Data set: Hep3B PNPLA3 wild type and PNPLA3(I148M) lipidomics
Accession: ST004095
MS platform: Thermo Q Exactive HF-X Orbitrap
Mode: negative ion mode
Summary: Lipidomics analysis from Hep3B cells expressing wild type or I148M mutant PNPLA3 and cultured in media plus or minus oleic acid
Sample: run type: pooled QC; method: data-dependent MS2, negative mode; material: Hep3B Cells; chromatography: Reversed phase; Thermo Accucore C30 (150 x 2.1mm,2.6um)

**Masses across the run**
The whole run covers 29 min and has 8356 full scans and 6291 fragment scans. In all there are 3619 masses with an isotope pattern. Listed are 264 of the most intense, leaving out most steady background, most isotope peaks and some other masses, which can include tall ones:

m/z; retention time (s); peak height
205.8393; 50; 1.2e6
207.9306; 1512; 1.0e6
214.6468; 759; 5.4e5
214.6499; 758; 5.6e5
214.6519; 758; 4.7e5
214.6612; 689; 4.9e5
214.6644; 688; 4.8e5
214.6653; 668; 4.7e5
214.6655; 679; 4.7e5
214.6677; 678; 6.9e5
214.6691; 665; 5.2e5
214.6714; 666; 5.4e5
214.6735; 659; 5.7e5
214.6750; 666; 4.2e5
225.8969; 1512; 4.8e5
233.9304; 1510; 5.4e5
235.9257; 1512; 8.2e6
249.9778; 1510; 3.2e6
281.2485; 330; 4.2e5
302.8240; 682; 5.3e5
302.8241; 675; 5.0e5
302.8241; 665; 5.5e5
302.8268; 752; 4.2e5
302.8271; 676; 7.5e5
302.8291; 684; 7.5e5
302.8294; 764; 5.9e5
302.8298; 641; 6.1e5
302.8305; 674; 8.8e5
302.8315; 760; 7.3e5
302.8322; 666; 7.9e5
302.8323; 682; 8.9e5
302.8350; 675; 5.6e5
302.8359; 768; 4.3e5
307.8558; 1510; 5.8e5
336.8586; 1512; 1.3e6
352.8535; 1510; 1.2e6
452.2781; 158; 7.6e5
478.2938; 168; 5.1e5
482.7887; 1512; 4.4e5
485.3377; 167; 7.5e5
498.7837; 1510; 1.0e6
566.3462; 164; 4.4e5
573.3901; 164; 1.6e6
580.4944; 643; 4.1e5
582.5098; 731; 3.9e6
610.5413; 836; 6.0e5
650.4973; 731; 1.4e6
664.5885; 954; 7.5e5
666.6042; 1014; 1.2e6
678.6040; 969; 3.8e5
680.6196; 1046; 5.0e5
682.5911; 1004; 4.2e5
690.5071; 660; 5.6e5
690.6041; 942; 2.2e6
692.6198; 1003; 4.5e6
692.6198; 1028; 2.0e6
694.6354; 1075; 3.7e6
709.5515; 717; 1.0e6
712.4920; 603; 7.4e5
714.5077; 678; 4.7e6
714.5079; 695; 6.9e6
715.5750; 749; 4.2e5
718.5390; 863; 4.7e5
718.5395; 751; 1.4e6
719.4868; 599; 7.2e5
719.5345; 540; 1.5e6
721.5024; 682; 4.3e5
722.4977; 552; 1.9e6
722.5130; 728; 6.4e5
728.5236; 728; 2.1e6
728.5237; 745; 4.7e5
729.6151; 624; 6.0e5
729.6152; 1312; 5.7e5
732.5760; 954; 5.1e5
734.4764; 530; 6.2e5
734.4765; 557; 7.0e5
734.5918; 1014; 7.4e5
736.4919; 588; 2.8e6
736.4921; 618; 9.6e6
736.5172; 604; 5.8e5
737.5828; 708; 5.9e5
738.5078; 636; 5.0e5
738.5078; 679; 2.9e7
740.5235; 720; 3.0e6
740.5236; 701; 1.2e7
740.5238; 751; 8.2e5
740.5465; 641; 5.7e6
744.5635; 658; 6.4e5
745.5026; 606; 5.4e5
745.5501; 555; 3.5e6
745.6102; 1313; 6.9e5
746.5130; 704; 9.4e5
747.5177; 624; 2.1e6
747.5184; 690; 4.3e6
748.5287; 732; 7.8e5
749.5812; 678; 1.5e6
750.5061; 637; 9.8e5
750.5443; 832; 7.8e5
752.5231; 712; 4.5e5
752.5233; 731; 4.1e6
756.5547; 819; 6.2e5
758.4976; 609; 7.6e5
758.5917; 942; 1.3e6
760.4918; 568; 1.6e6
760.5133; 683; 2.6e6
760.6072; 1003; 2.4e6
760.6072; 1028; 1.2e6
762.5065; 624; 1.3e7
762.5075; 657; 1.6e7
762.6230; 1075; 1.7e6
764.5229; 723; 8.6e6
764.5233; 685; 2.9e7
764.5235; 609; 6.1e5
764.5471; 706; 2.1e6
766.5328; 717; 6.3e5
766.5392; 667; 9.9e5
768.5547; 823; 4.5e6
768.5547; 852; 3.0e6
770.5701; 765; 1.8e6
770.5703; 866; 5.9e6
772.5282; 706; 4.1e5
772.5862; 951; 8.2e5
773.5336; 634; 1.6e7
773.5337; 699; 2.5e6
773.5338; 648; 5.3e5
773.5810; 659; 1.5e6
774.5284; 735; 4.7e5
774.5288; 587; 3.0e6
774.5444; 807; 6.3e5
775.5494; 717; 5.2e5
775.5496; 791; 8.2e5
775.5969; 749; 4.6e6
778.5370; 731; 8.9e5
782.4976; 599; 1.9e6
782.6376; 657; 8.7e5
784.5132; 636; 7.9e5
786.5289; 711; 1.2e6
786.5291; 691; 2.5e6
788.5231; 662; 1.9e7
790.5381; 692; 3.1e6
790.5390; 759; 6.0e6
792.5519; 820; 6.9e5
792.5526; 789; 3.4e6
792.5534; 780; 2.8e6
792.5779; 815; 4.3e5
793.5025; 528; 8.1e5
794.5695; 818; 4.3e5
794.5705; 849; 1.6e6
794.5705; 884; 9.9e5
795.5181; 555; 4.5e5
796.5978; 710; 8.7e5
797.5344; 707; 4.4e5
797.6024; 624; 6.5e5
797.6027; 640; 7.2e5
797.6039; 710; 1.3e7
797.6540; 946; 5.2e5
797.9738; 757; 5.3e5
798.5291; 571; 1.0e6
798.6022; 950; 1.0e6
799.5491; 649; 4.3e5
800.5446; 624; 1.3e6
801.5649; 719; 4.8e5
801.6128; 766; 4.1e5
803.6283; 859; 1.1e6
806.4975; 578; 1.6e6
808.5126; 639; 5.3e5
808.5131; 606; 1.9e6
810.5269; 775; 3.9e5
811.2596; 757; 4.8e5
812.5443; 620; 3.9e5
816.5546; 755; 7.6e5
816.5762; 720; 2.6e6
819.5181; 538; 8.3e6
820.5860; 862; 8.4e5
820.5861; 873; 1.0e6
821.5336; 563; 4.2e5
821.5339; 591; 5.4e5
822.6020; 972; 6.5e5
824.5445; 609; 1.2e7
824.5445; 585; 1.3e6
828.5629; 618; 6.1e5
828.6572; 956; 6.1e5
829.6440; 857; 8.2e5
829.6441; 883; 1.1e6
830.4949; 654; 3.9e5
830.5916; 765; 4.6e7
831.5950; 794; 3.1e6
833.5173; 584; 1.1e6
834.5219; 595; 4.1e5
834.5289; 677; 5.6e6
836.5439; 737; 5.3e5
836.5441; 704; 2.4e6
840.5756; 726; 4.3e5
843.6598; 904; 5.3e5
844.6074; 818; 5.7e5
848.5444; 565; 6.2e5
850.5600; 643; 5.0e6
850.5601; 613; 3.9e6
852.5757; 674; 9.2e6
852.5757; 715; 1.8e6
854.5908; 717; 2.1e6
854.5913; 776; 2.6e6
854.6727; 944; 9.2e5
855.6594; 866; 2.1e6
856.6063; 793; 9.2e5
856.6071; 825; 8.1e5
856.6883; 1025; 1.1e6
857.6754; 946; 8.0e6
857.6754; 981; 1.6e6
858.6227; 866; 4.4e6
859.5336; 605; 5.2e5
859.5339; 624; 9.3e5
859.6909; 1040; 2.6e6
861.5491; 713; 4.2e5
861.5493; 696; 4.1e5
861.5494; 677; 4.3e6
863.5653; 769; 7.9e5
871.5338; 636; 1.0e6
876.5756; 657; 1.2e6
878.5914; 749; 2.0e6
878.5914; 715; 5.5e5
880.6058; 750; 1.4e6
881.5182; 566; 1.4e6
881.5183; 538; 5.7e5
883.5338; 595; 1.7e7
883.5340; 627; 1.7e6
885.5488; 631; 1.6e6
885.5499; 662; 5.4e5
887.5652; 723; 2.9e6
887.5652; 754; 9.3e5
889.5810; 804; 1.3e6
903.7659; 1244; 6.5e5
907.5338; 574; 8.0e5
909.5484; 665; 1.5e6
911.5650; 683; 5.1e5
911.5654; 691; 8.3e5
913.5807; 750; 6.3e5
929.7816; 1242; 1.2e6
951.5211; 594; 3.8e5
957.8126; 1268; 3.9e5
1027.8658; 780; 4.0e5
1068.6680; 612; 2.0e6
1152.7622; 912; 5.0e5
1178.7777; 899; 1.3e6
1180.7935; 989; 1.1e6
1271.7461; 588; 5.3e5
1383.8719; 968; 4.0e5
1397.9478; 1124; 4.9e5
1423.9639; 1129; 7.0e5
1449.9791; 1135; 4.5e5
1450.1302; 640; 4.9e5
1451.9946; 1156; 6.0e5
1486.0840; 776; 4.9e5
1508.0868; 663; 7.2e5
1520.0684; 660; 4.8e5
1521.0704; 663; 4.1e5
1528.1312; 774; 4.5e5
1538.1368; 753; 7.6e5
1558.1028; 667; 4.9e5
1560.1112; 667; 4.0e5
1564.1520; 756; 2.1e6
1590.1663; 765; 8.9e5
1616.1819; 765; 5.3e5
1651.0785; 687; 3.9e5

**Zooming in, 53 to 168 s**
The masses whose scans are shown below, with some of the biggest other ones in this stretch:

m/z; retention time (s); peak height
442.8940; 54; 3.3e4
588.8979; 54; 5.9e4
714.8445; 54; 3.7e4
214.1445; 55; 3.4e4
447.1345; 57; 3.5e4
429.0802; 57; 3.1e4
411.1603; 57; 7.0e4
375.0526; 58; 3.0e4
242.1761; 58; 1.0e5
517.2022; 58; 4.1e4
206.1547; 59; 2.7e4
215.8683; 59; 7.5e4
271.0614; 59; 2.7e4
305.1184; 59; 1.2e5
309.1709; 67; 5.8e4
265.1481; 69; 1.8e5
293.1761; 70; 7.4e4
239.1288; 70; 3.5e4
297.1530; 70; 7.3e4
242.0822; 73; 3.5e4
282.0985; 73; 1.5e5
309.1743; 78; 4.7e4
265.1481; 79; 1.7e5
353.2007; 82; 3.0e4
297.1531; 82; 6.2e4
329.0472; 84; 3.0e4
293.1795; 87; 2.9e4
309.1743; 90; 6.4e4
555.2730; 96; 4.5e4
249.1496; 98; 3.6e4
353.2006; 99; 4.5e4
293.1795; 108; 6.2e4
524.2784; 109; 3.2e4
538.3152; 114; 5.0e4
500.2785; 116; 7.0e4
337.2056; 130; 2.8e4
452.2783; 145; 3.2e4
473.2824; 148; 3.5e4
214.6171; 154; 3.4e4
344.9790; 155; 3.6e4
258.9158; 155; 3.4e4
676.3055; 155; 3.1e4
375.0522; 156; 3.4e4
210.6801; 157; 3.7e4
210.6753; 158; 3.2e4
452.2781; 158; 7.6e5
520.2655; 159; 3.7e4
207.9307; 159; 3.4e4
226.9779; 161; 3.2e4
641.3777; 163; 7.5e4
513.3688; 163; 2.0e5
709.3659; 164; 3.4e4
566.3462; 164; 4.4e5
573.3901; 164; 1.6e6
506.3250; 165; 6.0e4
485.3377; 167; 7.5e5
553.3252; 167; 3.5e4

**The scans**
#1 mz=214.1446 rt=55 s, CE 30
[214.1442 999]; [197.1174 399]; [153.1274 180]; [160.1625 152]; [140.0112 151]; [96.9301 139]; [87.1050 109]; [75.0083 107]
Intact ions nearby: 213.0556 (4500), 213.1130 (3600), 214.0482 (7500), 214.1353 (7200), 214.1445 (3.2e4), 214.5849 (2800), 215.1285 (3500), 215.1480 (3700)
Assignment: Best ion formula, uncertain: C11H20NO3-. (p = 0.68).
Peak assignments:
214.1442 C11H20NO3- precursor
197.1174 C11H17O3- loss of NH3
153.1274 C10H17O- loss of CH3NO2
75.0083 C2H3O3-

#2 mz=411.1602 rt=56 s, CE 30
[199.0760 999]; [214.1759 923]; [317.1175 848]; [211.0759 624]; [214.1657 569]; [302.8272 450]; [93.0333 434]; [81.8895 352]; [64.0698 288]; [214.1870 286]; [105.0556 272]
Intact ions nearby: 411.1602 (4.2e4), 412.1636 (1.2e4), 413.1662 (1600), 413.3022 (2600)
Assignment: [M-H]- of C27H24O4; best candidate, uncertain: Oc1ccccc1Cc1cccc(Cc2cccc(Cc3ccccc3O)c2O)c1O.

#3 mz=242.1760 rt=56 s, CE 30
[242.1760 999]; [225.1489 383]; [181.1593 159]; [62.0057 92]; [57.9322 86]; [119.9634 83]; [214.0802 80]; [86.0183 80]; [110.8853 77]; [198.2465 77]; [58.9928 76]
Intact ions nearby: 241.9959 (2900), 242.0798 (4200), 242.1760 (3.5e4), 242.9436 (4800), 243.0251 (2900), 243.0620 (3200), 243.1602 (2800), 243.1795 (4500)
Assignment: Best ion formula, uncertain: C13H24NO3-.

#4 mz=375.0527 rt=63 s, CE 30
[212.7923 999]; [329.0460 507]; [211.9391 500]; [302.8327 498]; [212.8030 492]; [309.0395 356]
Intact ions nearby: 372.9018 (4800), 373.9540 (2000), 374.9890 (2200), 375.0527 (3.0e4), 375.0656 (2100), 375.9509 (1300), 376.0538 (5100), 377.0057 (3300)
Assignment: Likely inorganic or metal-containing ion. (p = 0.65)

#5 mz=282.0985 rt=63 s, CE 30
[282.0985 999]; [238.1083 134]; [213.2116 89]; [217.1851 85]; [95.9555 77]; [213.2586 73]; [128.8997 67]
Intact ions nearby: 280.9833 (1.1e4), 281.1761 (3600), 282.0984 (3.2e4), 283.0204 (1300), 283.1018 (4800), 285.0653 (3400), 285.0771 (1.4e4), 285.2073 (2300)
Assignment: Best ion formula, uncertain: C13H16NO6-. This scan alone may not settle the call.

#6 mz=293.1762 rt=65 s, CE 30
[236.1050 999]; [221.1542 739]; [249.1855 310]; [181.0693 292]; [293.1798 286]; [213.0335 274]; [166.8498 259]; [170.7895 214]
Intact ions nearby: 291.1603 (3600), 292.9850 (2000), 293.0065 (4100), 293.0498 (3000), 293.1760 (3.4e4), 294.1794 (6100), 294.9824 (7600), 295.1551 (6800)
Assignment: Best ion formula, uncertain: C17H25O4-. (p = 0.74).
Peak assignments:
249.1855 C16H25O2- loss of CO2
236.1050 C13H16O4-•
221.1542 C14H21O2- loss of C3H4O2

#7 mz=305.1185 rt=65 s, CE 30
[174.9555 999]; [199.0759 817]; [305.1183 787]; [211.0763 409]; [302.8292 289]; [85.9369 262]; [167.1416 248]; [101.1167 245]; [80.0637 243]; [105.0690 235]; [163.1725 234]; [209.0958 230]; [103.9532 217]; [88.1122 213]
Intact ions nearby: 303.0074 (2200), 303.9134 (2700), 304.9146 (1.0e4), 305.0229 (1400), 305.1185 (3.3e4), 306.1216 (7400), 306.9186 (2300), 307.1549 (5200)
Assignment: Ion formula C20H17O3-; adduct and structure open. This scan alone may not settle the call. Some main peaks are unassigned, so the spectrum may be mixed.

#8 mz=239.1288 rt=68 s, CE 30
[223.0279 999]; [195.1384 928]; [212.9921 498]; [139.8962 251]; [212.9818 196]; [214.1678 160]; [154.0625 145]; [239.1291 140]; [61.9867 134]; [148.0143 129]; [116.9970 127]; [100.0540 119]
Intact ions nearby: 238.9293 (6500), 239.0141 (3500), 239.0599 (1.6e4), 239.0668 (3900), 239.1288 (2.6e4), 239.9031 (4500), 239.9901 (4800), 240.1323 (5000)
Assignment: Best ion formula, uncertain: C13H19O4-. Some main peaks are unassigned, so the spectrum may be mixed. The spectrum may be mixed.

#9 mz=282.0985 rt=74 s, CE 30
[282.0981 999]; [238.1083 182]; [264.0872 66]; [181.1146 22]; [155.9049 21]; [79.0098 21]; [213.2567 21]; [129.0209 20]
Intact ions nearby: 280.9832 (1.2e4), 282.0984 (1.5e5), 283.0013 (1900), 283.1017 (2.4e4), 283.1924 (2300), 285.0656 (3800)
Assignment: Best ion formula, uncertain: C13H16NO6-. (p = 0.74).
Peak assignments:
282.0981 C13H16NO6- precursor
264.0872 C13H14NO5- loss of H2O
238.1083 C12H16NO4- loss of CO2

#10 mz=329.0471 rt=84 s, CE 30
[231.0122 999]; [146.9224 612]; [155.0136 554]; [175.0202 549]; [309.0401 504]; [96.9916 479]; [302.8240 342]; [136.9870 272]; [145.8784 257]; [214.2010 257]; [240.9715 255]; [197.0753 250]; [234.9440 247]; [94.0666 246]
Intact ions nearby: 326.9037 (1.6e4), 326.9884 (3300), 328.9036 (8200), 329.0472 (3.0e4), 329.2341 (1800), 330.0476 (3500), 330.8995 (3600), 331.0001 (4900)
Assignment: Precursor loses HF to 309.0401. Formula: undetermined. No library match.

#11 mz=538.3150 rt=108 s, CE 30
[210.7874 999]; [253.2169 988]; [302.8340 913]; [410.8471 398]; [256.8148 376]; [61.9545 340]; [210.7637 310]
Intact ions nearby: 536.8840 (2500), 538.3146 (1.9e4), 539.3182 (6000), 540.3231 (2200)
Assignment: Best ion formula, uncertain: C25H49NO9P-. Some main peaks are unassigned, so the spectrum may be mixed.

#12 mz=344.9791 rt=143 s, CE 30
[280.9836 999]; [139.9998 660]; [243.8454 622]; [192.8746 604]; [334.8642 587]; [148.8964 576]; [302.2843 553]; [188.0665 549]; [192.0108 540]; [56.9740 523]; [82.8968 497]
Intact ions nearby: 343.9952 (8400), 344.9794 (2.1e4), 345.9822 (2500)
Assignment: Likely inorganic or metal-containing ion. (p = 0.65)

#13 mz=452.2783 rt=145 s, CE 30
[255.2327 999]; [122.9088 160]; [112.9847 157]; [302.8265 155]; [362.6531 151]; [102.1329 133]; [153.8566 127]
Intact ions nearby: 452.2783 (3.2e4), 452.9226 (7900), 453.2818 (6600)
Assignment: Tentatively the lipid LPE 16:0 (C21H44NO7P, [M-H]-). (p = 0.57).
Peak assignments:
255.2327 C16H31O2-

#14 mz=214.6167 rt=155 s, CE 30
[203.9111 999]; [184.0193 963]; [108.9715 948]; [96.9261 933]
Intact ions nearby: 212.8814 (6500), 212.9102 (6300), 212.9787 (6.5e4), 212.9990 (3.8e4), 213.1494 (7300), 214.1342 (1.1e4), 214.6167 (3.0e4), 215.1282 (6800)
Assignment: Likely inorganic or metal-containing ion. (p = 0.65)

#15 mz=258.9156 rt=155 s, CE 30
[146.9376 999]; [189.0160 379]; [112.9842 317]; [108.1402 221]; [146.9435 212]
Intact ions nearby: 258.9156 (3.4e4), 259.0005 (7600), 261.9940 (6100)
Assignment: Likely inorganic or metal-containing ion. (p = 0.65)

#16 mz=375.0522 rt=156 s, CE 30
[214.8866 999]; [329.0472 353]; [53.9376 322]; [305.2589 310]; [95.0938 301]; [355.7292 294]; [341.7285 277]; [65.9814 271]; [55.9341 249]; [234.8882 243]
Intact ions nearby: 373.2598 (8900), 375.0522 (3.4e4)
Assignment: Likely inorganic or metal-containing ion. (p = 0.65)

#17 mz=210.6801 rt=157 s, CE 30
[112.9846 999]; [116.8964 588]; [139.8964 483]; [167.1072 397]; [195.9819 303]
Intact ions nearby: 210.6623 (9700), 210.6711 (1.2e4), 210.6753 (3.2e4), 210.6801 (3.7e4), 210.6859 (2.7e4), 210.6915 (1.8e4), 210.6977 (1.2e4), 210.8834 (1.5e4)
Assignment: Likely inorganic or metal-containing ion. (p = 0.65) The spectrum may be mixed.

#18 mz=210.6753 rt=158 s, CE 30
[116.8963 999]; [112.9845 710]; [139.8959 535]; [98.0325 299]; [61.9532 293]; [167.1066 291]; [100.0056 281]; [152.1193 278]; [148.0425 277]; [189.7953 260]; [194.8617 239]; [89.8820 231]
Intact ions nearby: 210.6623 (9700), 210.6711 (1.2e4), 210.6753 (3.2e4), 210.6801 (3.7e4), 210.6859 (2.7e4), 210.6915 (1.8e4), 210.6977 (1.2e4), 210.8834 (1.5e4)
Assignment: Likely inorganic or metal-containing ion. (p = 0.65) The spectrum may be mixed.

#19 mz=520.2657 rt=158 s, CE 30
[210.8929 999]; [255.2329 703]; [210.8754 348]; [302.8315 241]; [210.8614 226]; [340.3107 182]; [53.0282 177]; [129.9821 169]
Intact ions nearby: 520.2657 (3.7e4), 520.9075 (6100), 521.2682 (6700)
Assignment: Best ion formula, uncertain: C22H44NNaO9P-. This ion alone may not settle the call. Some main peaks are unassigned, so the spectrum may be mixed.

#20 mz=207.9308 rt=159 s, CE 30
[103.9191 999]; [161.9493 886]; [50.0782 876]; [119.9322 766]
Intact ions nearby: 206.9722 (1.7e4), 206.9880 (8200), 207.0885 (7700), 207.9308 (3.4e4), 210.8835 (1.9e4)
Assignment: Likely inorganic or metal-containing ion. (p = 0.65)

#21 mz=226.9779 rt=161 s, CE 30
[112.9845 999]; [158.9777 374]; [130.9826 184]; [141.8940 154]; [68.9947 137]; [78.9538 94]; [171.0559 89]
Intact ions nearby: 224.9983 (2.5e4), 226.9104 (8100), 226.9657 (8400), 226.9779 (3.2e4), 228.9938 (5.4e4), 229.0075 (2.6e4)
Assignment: Likely inorganic or metal-containing ion. (p = 0.80)

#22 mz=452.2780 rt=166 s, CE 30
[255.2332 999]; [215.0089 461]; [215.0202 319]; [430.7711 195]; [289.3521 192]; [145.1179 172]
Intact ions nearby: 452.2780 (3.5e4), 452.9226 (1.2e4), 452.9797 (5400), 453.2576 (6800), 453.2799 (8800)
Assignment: Tentatively the lipid LPE 16:0 (C21H44NO7P, [M-H]-).

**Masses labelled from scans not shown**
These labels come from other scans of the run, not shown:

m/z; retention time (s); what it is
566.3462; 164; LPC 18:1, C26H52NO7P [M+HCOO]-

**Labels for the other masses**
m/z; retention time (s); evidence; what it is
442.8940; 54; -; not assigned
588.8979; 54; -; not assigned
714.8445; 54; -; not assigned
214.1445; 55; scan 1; tentatively C11H20NO3-
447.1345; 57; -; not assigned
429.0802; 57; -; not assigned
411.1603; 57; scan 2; tentatively Oc1ccccc1Cc1cccc(Cc2cccc(Cc3ccccc3O)c2O)c1O, C27H24O4 [M-H]-, usually a lab contaminant
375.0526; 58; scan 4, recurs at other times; probably an inorganic or metal-containing ion (perhaps background, or a peak's tail)
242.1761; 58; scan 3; tentatively C13H24NO3-
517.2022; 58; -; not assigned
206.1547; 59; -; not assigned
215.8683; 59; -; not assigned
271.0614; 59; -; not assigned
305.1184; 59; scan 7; probably C20H17O3- (the spectrum may be mixed)
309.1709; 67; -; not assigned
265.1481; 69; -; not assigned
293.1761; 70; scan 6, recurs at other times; tentatively C17H25O4- (perhaps background, or a peak's tail)
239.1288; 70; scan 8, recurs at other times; tentatively C13H19O4- (the spectrum may be mixed) (perhaps background, or a peak's tail)
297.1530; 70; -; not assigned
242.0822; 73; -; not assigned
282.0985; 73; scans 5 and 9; tentatively C13H16NO6-
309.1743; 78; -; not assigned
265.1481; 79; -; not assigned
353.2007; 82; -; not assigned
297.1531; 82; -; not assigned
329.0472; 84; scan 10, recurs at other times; not assigned (perhaps background, or a peak's tail)
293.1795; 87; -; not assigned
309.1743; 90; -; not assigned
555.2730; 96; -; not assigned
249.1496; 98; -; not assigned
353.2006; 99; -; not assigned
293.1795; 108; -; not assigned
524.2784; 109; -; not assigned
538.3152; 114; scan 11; tentatively C25H49NO9P- (the spectrum may be mixed)
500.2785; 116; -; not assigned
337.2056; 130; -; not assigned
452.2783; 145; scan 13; tentatively LPE 16:0, C21H44NO7P [M-H]-
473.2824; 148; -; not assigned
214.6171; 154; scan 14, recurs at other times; probably an inorganic or metal-containing ion (perhaps background, or a peak's tail)
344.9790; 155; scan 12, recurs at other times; probably an inorganic or metal-containing ion (perhaps background, or a peak's tail)
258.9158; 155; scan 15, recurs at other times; probably an inorganic or metal-containing ion (perhaps background, or a peak's tail)
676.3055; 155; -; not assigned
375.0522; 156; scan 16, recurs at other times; probably an inorganic or metal-containing ion (perhaps background, or a peak's tail)
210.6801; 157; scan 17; probably an inorganic or metal-containing ion
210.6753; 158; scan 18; probably an inorganic or metal-containing ion
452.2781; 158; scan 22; tentatively LPE 16:0, C21H44NO7P [M-H]-
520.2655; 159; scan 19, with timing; probably [M-H+HCOONa]- of the molecule that gives 452.2781 (tentatively LPE 16:0)
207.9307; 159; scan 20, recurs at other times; probably an inorganic or metal-containing ion (perhaps background, or a peak's tail)
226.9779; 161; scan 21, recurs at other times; probably an inorganic or metal-containing ion (perhaps background, or a peak's tail)
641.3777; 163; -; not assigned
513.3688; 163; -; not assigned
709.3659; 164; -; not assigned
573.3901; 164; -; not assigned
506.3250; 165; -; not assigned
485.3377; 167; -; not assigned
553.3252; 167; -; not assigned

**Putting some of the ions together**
- At 158 s, 2 masses probably come from one molecule, tentatively LPE 16:0 (C21H44NO7P): 452.2781 [M-H]- and 520.2655 [M-H+HCOONa]-.